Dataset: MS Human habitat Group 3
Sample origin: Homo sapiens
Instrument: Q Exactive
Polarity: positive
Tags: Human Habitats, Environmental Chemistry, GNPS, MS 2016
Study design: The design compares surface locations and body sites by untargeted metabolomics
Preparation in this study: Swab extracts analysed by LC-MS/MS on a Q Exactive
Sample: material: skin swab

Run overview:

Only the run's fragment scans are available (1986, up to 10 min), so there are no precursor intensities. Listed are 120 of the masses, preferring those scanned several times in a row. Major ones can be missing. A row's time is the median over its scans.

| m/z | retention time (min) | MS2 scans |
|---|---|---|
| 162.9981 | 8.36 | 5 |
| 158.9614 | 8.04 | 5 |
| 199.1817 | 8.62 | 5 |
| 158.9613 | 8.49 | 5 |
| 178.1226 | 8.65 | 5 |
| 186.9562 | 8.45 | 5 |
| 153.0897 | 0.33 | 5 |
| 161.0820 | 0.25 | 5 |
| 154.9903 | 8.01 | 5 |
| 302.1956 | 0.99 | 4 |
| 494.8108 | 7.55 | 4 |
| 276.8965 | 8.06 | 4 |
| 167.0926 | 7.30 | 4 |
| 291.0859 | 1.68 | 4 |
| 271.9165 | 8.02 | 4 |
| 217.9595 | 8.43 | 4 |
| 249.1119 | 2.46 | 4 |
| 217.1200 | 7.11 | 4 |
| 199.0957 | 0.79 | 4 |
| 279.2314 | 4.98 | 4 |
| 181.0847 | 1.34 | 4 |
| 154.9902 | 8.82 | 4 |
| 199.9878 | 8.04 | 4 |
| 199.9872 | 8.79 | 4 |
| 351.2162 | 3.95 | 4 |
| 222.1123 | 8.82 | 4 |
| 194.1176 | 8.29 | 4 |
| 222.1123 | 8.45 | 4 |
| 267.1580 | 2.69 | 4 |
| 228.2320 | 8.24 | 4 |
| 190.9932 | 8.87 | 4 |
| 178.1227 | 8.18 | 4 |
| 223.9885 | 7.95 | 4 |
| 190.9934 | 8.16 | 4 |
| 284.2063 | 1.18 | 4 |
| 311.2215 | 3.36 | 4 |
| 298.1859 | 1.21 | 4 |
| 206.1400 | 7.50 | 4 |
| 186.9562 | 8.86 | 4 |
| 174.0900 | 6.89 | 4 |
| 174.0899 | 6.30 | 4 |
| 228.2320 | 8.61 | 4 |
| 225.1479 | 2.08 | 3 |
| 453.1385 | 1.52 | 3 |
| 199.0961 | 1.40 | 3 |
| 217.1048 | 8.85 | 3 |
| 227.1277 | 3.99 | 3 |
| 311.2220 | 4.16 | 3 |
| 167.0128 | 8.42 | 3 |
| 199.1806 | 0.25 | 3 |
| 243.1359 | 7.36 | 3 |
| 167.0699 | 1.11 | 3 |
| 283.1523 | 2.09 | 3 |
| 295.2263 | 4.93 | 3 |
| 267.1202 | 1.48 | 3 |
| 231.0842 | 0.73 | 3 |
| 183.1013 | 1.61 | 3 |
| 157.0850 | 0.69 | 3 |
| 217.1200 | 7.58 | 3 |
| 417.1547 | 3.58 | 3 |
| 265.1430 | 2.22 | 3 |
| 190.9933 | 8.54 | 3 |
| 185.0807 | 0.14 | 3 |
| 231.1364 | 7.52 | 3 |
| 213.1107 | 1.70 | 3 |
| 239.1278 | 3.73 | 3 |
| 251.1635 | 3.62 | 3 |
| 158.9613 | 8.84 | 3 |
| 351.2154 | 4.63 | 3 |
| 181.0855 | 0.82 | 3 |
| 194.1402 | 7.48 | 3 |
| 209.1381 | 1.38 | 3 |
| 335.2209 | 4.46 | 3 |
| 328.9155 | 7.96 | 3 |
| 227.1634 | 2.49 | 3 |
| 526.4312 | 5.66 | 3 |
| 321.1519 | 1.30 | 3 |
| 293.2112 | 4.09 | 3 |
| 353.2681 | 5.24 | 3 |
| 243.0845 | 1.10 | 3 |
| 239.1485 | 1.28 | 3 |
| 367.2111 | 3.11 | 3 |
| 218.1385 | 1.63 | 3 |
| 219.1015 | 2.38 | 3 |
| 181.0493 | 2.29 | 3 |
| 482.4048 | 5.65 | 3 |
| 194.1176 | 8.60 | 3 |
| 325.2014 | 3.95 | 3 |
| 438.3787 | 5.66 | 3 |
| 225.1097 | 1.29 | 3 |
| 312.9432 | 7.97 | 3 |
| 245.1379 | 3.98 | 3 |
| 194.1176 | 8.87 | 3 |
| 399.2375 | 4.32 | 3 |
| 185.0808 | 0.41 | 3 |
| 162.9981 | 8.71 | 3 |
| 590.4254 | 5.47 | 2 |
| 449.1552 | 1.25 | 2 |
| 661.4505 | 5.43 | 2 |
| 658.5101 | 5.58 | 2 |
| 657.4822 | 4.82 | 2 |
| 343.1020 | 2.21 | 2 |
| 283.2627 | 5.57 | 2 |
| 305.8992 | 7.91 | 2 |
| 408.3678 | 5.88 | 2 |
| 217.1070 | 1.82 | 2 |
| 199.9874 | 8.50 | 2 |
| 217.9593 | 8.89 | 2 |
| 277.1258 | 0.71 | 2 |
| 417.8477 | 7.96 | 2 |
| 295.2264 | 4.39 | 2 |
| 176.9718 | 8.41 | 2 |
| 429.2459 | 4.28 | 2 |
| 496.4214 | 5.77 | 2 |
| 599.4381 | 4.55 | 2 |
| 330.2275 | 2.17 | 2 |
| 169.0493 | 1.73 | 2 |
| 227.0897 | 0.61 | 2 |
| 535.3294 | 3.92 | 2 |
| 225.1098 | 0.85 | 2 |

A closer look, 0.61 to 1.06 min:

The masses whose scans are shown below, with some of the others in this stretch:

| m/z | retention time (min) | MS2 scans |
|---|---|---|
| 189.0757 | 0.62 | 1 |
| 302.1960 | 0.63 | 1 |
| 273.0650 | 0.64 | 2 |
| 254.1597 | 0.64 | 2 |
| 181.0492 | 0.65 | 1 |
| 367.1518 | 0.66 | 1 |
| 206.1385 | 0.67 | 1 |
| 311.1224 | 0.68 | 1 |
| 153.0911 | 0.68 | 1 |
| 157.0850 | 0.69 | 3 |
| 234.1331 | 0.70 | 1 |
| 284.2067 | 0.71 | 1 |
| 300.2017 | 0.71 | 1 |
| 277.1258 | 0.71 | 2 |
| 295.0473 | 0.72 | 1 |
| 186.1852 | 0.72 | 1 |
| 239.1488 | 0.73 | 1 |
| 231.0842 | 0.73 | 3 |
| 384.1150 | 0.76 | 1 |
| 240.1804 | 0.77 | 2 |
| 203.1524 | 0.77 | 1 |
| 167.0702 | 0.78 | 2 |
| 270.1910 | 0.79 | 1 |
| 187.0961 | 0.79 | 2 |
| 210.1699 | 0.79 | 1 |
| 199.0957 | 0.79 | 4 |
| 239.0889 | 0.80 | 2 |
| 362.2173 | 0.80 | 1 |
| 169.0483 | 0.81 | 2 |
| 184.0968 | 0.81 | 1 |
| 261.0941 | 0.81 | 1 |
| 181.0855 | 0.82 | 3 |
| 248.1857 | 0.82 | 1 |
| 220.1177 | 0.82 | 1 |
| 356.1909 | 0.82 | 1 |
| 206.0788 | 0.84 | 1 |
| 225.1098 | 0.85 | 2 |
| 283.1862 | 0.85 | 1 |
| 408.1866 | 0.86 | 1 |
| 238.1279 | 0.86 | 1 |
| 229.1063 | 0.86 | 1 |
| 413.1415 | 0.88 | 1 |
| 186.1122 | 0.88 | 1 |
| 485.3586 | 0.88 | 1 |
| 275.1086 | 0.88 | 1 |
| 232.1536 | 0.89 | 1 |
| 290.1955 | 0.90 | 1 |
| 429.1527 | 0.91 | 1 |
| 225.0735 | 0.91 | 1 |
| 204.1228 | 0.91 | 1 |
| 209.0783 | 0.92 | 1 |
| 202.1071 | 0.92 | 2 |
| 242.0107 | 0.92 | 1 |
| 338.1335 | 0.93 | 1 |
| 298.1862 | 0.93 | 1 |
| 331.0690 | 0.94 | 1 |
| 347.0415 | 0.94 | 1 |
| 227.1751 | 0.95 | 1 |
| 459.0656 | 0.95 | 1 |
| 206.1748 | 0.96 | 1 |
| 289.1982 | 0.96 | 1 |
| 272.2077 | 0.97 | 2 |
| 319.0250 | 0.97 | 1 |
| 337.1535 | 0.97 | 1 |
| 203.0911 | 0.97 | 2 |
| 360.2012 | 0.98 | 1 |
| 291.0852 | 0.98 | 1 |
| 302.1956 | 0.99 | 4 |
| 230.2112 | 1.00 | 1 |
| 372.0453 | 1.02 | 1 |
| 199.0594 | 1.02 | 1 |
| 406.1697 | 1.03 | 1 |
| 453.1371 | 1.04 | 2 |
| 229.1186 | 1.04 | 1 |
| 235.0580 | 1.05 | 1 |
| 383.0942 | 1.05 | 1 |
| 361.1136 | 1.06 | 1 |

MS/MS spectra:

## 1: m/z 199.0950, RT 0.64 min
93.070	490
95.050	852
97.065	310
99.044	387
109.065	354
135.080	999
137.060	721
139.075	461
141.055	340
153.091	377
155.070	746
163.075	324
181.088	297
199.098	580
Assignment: Ion C10H15O4+, likely [M+H]+ of C10H14O4; structure open. A better scan would help confirm this.
Assigned peaks:
  199.098 C10H15O4+ (precursor)
  163.075 C10H11O2+ (2 H2O lost)
  155.070 C8H11O3+ (C2H4O lost)
  153.091 C9H13O2+ (CH2O2 lost)
  141.055 C7H9O3+ (C3H6O lost)
  139.075 C8H11O2+ (C2H4O2 lost)
  137.060 C8H9O2+ (C2H6O2 lost)
  135.080 C9H11O+ (CH2O2 + H2O lost)
  109.065 C7H9O+ (C3H6O3 lost)
  99.044 C5H7O2+ (C5H8O2 lost)
  97.065 C6H9O+ (C4H6O3 lost)
  95.050 C6H7O+ (C4H8O3 lost)
  93.070 C7H9+ (C3H6O4 lost)

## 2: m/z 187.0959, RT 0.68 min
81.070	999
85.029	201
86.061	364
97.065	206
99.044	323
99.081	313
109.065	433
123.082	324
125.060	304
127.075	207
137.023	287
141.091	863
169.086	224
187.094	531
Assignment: Neutral losses: H2O to 169.086, CH2O2 to 141.091, C2H4O2 to 127.075. Fragments with one fitting formula: 127.075 C7H11O2+, 125.060 C7H9O2+, 109.065 C7H9O+, 99.081 C6H11O+, 99.044 C5H7O2+, 97.065 C6H9O+, 85.029 C4H5O2+, 81.070 C6H9+. Formula: undetermined. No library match.

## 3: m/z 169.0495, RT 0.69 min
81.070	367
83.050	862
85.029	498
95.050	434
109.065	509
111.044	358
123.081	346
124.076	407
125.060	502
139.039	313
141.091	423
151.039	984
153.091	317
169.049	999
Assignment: The ion is C8H9O4+.
Assigned peaks:
  169.049 C8H9O4+ (precursor)
  151.039 C8H7O3+ (H2O lost)
  139.039 C7H7O3+ (CH2O lost)
  125.060 C7H9O2+ (CO2 lost)
  111.044 C6H7O2+ (C2H2O2 lost)
  95.050 C6H7O+ (C2H2O3 lost)
  85.029 C4H5O2+ (C4H4O2 lost)
  83.050 C5H7O+ (C3H2O3 lost)
  81.070 C6H9+ (C2O4 lost)

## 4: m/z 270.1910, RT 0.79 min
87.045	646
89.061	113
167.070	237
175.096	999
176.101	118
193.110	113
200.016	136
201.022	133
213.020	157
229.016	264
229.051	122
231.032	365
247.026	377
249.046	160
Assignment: Tentative composition C11H28NO6+. A better scan would help confirm this. Some main peaks are unassigned, so the spectrum may be mixed.

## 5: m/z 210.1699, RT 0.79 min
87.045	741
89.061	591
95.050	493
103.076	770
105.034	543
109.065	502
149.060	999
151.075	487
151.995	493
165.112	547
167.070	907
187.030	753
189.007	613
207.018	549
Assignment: Neutral losses: C2H7N to 165.112. Formula: undetermined. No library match.

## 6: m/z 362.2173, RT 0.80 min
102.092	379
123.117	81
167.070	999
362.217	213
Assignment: Formula candidates: C17H32NO7+ 0.90. If C17H32NO7+: fragments: 167.070 C9H11O3+, 123.117 C9H15+. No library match.

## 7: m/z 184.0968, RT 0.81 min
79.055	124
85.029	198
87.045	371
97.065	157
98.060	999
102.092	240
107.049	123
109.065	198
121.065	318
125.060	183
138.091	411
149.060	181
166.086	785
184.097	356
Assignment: The ion is C9H14NO3+.
Assigned peaks:
  184.097 C9H14NO3+ (precursor)
  166.086 C9H12NO2+ (H2O lost)
  149.060 C9H9O2+ (H2O + NH3 lost)
  138.091 C8H12NO+ (CH2O2 lost)
  125.060 C7H9O2+ (C2H5NO lost)
  121.065 C8H9O+ (CH5NO2 lost)
  109.065 C7H9O+ (C2H5NO2 lost)
  107.049 C7H7O+ (C2H7NO2 lost)
  102.092 C5H12NO+ (C4H2O2 lost)
  98.060 C5H8NO+ (C4H6O2 lost)
  97.065 C6H9O+ (C3H5NO2 lost)
  87.045 C4H7O2+ (C5H7NO lost)
  85.029 C4H5O2+ (C5H9NO lost)
  79.055 C6H7+ (C3H7NO3 lost)

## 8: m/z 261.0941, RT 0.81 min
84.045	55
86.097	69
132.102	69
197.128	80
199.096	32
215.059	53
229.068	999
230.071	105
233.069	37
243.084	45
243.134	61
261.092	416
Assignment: Neutral losses: CH4O to 229.068. Formula candidates: C15H17O2S+ 0.17. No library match.

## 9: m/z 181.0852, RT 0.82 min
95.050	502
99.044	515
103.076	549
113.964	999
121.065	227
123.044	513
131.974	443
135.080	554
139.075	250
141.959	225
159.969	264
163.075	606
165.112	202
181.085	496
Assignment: Elutes with scan 1, and together they fit one molecule, C10H14O4, as [M+H]+ there and [M+H-H2O]+ here. That would make the ion C10H13O3+.
Assigned peaks:
  181.085 C10H13O3+ (precursor)
  163.075 C10H11O2+ (H2O lost)
  139.075 C8H11O2+ (C2H2O lost)
  135.080 C9H11O+ (CH2O2 lost)
  123.044 C7H7O2+ (C3H6O lost)
  121.065 C8H9O+ (C2H4O2 lost)
  99.044 C5H7O2+ (C5H6O lost)
  95.050 C6H7O+ (C4H6O2 lost)

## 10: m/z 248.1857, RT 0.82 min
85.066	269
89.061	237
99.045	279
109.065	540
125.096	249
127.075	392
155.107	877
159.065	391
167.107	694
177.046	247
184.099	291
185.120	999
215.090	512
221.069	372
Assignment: Ion C12H26NO4+, likely [M+NH4]+ of C12H22O4; structure open.

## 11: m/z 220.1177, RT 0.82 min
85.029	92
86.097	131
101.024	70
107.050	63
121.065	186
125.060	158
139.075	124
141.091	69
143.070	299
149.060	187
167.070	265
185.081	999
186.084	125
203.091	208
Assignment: The ion is C9H18NO5+.
Assigned peaks:
  203.091 C9H15O5+ (NH3 lost)
  185.081 C9H13O4+ (H2O + NH3 lost)
  167.070 C9H11O3+ (2 H2O + NH3 lost)
  149.060 C9H9O2+
  143.070 C7H11O3+ (C2H7NO2 lost)
  141.091 C8H13O2+ (CH5NO3 lost)
  139.075 C8H11O2+
  125.060 C7H9O2+
  121.065 C8H9O+
  107.050 C7H7O+
  101.024 C4H5O3+ (C5H13NO2 lost)
  85.029 C4H5O2+ (C5H13NO3 lost)

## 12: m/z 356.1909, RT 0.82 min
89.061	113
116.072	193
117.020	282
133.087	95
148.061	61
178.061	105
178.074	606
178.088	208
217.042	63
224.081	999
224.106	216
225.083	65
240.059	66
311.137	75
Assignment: Tentative composition C14H30NO9+. A better scan would help confirm this. Some main peaks are unassigned, so the spectrum may be mixed.

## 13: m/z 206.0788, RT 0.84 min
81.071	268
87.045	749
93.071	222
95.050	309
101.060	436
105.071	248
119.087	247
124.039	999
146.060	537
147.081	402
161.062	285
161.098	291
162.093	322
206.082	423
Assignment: The ion is C9H13NNaO3+. Another ion of the same compound would help confirm this.

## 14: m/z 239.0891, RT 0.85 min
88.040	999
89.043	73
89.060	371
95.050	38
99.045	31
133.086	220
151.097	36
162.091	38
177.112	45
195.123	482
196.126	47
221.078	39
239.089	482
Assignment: Tentative composition C10H16NaO5+. Another ion of the same compound would help confirm this. Some main peaks are unassigned, so the spectrum may be mixed.

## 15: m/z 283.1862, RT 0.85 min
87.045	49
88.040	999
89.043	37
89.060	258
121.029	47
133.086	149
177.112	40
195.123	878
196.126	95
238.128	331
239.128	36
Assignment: Neutral losses: C2H7N to 238.128. Fragments with one fitting formula: 89.060 C4H9O2+. Formula candidates: C11H27N2O6+ 0.38. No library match.

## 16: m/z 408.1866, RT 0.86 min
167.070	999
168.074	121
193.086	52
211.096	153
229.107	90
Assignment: Tentatively COc1cc(CC(O)CO)cc(OC)c1OC1OC(CO)C(O)C(O)C1O or a related isomer (C17H26O10, [M+NH4]+).
Assigned peaks:
  229.107 C11H17O5+ (C6H13NO5 lost)
  211.096 C11H15O4+ (C6H15NO6 lost)
  193.086 C11H13O3+
  167.070 C9H11O3+

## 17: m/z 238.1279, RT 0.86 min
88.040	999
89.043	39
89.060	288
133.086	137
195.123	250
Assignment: [M+H]+ of C9H19NO6, probably 2-[2-[2-(2-hydroxyethoxy)ethoxy]ethoxy]ethyl carbamate, NC(=O)OCCOCCOCCOCCO.
Candidates for C9H19NO6 [M+H]+, with the chance of each:
  2-[2-[2-(2-hydroxyethoxy)ethoxy]ethoxy]ethyl carbamate, NC(=O)OCCOCCOCCOCCO, p=0.73
  other, p=0.27
Assigned peaks:
  195.123 C8H19O5+ (HNCO lost)
  89.060 C4H9O2+ (*CCOCCO)
  88.040 C3H6NO2+ (C6H14O4 lost)

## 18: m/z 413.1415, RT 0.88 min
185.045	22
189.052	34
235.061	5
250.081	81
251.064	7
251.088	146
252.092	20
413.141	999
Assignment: Elutes with scan 16, and the two masses fit one molecule, C17H26O10, as [M+NH4]+ there and [M+Na]+ here. Tentatively COc1cc(CC(O)CO)cc(OC)c1OC1OC(CO)C(O)C(O)C1O or a related isomer (C17H26O10, [M+Na]+).
Assigned peaks:
  413.141 C17H26NaO10+ (precursor)
  251.088 C11H16NaO5+ (C6H10O5 lost)
  250.081 C11H15NaO5+•
  189.052 C9H10NaO3+
  185.045 C8H9O5+

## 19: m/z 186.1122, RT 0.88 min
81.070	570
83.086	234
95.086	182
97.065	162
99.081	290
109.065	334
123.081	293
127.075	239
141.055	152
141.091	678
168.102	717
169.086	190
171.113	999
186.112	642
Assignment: The ion is C9H16NO3+.
Assigned peaks:
  186.112 C9H16NO3+ (precursor)
  169.086 C9H13O3+ (NH3 lost)
  168.102 C9H14NO2+ (H2O lost)
  141.091 C8H13O2+ (CH3NO lost)
  141.055 C7H9O3+ (C2H7N lost)
  127.075 C7H11O2+ (C2H5NO lost)
  123.081 C8H11O+ (CH5NO2 lost)
  109.065 C7H9O+ (C2H7NO2 lost)
  99.081 C6H11O+ (C3H5NO2 lost)
  97.065 C6H9O+ (C3H7NO2 lost)
  95.086 C7H11+ (C2H5NO3 lost)
  83.086 C6H11+ (C3H5NO3 lost)
  81.070 C6H9+ (C3H7NO3 lost)

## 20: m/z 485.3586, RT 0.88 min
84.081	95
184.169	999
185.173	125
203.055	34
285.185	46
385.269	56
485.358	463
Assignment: Tentative composition C26H49N2O6+.
Candidates for C26H48N2O6 [M+H]+, with the chance of each:
  CC1(C)CC(O)CC(C)(C)N1CCOC(=O)CCC(=O)OCCN1C(C)(C)CC(O)CC1(C)C (in silico), p=0.16
  other, p=0.84
Assigned peaks:
  485.358 C26H49N2O6+ (precursor)
  385.269 C20H37N2O5+ (C6H12O lost)
  184.169 C11H22NO+
  84.081 C5H10N+

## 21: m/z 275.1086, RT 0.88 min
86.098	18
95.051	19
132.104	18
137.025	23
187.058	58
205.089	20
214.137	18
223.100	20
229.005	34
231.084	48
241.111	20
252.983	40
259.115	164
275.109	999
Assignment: Reads as calcium adduct ion (CaC10H23N2O2S+).

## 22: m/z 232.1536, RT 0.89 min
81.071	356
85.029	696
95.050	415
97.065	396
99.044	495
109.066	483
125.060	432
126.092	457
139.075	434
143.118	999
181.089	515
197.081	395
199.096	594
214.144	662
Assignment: Tentative composition C11H22NO4+.

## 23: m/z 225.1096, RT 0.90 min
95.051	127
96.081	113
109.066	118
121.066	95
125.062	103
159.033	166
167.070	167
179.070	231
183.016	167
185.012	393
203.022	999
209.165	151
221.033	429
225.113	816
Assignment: Fragments with one fitting formula: 96.081 C6H10N+. Formula: undetermined. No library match.

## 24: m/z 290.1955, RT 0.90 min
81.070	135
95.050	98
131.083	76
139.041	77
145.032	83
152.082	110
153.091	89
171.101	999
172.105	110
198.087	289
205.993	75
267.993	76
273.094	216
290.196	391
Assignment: Tentative composition C14H28NO5+. A better scan would help confirm this.
Assigned peaks:
  290.196 C14H28NO5+ (precursor)
  171.101 C9H15O3+ (C5H13NO2 lost)
  153.091 C9H13O2+
  95.050 C6H7O+
  81.070 C6H9+

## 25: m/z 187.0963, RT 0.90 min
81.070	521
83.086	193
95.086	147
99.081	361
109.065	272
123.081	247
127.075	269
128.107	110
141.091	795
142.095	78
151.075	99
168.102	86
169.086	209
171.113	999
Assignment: Ion C9H15O4+, likely [M+H]+ of C9H14O4; structure open.
Assigned peaks:
  169.086 C9H13O3+ (H2O lost)
  151.075 C9H11O2+ (2 H2O lost)
  141.091 C8H13O2+ (CH2O2 lost)
  127.075 C7H11O2+ (C2H4O2 lost)
  123.081 C8H11O+ (CH2O2 + H2O lost)
  109.065 C7H9O+ (C2H6O3 lost)
  99.081 C6H11O+ (C3H4O3 lost)
  95.086 C7H11+ (C2H4O4 lost)
  83.086 C6H11+ (C3H4O4 lost)
  81.070 C6H9+ (C3H6O4 lost)

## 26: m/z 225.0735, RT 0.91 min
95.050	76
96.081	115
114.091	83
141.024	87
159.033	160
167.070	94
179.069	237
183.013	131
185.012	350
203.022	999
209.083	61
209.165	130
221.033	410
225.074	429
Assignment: Tentative composition C9H14NaO5+. Another ion of the same compound would help confirm this. Some main peaks are unassigned, so the spectrum may be mixed.

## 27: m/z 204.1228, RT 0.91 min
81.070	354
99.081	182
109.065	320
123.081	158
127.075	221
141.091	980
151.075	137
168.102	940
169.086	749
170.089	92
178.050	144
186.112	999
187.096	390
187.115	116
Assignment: The ion is C9H18NO4+.
Assigned peaks:
  187.096 C9H15O4+ (NH3 lost)
  186.112 C9H16NO3+ (H2O lost)
  169.086 C9H13O3+ (H2O + NH3 lost)
  168.102 C9H14NO2+ (2 H2O lost)
  151.075 C9H11O2+ (2 H2O + NH3 lost)
  141.091 C8H13O2+ (CH5NO2 lost)
  127.075 C7H11O2+ (C2H7NO2 lost)
  123.081 C8H11O+
  109.065 C7H9O+
  99.081 C6H11O+ (C3H7NO3 lost)
  81.070 C6H9+ (C3H9NO4 lost)

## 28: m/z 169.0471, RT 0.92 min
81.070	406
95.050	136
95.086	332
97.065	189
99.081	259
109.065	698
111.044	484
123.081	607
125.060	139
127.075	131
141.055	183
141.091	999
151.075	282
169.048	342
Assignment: Tentative composition C6H10NaO4+. The call may need more than this one scan. Some main peaks are unassigned, so the spectrum may be mixed.

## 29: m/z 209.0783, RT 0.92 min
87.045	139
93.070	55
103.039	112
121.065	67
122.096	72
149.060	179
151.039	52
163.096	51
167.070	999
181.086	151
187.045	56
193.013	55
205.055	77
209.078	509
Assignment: Ion C9H14NaO4+, likely [M+Na]+ of C9H14O4; structure open. Another ion of the same compound would help confirm this.
Assigned peaks:
  209.078 C9H14NaO4+ (precursor)
  167.070 C9H11O3+
  149.060 C9H9O2+
  121.065 C8H9O+
  103.039 C4H7O3+ (C5H7NaO lost)
  93.070 C7H9+ (C2H5NaO4 lost)
  87.045 C4H7O2+ (C5H7NaO2 lost)

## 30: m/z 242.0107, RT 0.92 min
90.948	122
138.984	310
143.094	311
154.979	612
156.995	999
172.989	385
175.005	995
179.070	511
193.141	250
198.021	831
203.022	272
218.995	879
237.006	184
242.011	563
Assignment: Reads as iron adduct ion (FeC8H12NO4+).

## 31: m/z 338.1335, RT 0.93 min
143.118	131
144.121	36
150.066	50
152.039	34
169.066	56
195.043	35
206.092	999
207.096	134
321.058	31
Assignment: Formula candidates: C16H21FN3O2S+ 0.87. If right, neutral C16H20FN3O2S, [M+H]+. If C16H21FN3O2S+: fragment formulas: 206.092 C10H12N3O2+, 169.066 C9H10FO2+, 150.066 C7H8N3O+, 143.118 C7H15N2O+. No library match.

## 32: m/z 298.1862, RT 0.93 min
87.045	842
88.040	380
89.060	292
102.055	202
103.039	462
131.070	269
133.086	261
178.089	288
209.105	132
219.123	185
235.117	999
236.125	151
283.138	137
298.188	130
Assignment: Tentative composition C12H28NO7+.
Assigned peaks:
  298.188 C12H28NO7+ (precursor)
  235.117 C10H19O6+
  219.123 C10H19O5+
  131.070 C6H11O3+
  103.039 C4H7O3+
  89.060 C4H9O2+
  87.045 C4H7O2+

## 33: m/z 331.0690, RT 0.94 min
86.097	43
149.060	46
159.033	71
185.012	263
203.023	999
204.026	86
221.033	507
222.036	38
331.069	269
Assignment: Neutral losses: C6H10O4 to 185.012. Formula candidates: C13H16ClN2O6+ 0.15. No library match.

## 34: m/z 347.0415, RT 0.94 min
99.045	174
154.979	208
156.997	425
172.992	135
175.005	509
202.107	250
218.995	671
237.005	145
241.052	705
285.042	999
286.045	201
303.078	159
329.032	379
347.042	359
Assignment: Likely metal adduct ion.

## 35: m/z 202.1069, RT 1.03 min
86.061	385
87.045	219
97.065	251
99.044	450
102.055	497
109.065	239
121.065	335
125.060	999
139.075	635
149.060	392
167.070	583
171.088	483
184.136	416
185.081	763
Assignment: The ion is C9H16NO4+. Possibly formed in the source.
Assigned peaks:
  185.081 C9H13O4+ (NH3 lost)
  167.070 C9H11O3+ (H2O + NH3 lost)
  149.060 C9H9O2+ (2 H2O + NH3 lost)
  139.075 C8H11O2+ (CH5NO2 lost)
  125.060 C7H9O2+ (C2H7NO2 lost)
  121.065 C8H9O+
  109.065 C7H9O+ (C2H7NO3 lost)
  99.044 C5H7O2+ (C4H9NO2 lost)
  97.065 C6H9O+ (C3H7NO3 lost)
  87.045 C4H7O2+ (C5H9NO2 lost)

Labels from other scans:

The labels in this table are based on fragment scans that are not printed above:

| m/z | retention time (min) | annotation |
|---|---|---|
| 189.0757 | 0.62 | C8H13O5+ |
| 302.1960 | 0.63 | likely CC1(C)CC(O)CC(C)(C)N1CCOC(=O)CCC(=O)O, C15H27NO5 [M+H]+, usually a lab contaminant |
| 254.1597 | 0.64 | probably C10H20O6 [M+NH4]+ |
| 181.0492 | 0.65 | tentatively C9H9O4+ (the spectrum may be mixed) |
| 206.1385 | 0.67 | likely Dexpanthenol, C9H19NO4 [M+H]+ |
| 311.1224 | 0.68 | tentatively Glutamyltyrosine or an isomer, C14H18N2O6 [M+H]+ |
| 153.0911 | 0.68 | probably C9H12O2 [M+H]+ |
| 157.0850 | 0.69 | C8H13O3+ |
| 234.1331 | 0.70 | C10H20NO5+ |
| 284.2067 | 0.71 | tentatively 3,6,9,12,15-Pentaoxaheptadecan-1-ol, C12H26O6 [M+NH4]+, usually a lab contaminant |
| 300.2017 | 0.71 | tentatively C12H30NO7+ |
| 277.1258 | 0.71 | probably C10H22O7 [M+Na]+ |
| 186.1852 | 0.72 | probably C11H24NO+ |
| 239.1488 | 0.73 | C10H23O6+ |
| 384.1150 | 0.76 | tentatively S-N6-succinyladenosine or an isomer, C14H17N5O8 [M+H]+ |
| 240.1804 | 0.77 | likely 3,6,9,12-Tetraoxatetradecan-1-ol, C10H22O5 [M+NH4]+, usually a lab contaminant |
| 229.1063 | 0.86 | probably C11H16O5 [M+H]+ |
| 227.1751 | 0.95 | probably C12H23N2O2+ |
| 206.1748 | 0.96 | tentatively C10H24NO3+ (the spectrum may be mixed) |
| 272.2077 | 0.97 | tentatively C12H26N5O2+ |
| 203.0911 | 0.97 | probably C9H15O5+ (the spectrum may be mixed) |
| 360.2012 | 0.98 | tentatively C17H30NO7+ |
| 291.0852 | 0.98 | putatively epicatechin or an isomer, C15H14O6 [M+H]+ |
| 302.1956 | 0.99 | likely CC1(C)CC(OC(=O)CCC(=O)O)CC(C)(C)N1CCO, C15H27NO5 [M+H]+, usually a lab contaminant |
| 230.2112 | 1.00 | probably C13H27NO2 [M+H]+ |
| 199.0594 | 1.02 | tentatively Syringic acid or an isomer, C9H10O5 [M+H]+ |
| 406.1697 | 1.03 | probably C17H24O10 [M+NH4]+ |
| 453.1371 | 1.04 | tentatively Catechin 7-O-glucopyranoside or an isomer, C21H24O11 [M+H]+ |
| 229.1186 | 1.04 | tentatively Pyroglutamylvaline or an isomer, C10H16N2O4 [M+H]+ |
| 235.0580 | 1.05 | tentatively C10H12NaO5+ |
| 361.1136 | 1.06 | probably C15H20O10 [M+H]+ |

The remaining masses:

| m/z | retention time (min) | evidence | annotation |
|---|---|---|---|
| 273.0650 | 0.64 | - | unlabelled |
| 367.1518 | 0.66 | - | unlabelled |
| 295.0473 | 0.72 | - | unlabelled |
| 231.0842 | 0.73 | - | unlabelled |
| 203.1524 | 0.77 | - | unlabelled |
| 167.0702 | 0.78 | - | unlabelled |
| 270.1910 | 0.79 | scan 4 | tentatively C11H28NO6+ (the spectrum may be mixed) |
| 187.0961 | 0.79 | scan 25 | probably C9H14O4 [M+H]+ |
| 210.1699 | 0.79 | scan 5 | unlabelled |
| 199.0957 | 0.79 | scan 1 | probably C10H14O4 [M+H]+ |
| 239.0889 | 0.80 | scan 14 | tentatively C10H16NaO5+ (the spectrum may be mixed) |
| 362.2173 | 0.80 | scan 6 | unlabelled |
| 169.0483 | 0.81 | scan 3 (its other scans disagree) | C8H9O4+ |
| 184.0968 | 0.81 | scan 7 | C9H14NO3+ |
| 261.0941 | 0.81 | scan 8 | unlabelled |
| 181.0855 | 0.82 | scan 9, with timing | probably [M+H-H2O]+ of the molecule that gives 199.0957 (C10H14O4) |
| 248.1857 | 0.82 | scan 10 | probably C12H22O4 [M+NH4]+ |
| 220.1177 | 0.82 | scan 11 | C9H18NO5+ |
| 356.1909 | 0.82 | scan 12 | tentatively C14H30NO9+ (the spectrum may be mixed) |
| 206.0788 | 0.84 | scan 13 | probably C9H13NNaO3+ |
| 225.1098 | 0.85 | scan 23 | unlabelled |
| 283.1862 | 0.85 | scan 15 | unlabelled |
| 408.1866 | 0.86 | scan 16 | tentatively COc1cc(CC(O)CO)cc(OC)c1OC1OC(CO)C(O)C(O)C1O or an isomer, C17H26O10 [M+NH4]+ |
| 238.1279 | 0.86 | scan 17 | likely 2-[2-[2-(2-hydroxyethoxy)ethoxy]ethoxy]ethyl carbamate, C9H19NO6 [M+H]+, usually a lab contaminant |
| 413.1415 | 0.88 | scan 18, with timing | probably [M+Na]+ of the molecule that gives 408.1866 (tentatively COc1cc(CC(O)CO)cc(OC)c1OC1OC(CO)C(O)C(O)C1O or an isomer) |
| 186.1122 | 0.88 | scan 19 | C9H16NO3+ |
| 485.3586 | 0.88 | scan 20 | tentatively C26H49N2O6+ |
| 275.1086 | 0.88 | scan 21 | probably a calcium adduct ion |
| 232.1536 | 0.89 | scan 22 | tentatively C11H22NO4+ |
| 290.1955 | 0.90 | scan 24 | tentatively C14H28NO5+ |
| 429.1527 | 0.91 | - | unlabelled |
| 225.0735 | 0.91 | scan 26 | tentatively C9H14NaO5+ (the spectrum may be mixed) |
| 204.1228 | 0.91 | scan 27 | C9H18NO4+ |
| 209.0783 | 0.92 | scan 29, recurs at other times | probably C9H14O4 [M+Na]+ (perhaps background, or a peak's tail) |
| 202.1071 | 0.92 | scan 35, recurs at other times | C9H16NO4+ (perhaps background, or a peak's tail) |
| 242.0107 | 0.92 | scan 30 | probably an iron adduct ion |
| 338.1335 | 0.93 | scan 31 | unlabelled |
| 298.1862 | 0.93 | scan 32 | tentatively C12H28NO7+ |
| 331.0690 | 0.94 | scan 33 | unlabelled |
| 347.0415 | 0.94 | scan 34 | probably a metal adduct ion |
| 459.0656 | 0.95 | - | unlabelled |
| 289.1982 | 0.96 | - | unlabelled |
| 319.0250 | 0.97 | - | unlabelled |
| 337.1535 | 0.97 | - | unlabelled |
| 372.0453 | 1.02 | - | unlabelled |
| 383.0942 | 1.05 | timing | probably [M+Na]+ of the molecule that gives 361.1136 (C15H20O10) |

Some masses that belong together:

- At 0.79 min, 2 masses probably come from one molecule, C10H14O4: 199.0957 [M+H]+ and 181.0855 [M+H-H2O]+.
- At 0.86 min, 2 masses probably come from one molecule, tentatively COc1cc(CC(O)CO)cc(OC)c1OC1OC(CO)C(O)C(O)C1O or an isomer (C17H26O10): 408.1866 [M+NH4]+ and 413.1415 [M+Na]+.
- At 1.06 min, 2 masses probably come from one molecule, C15H20O10: 361.1136 [M+H]+ and 383.0942 [M+Na]+.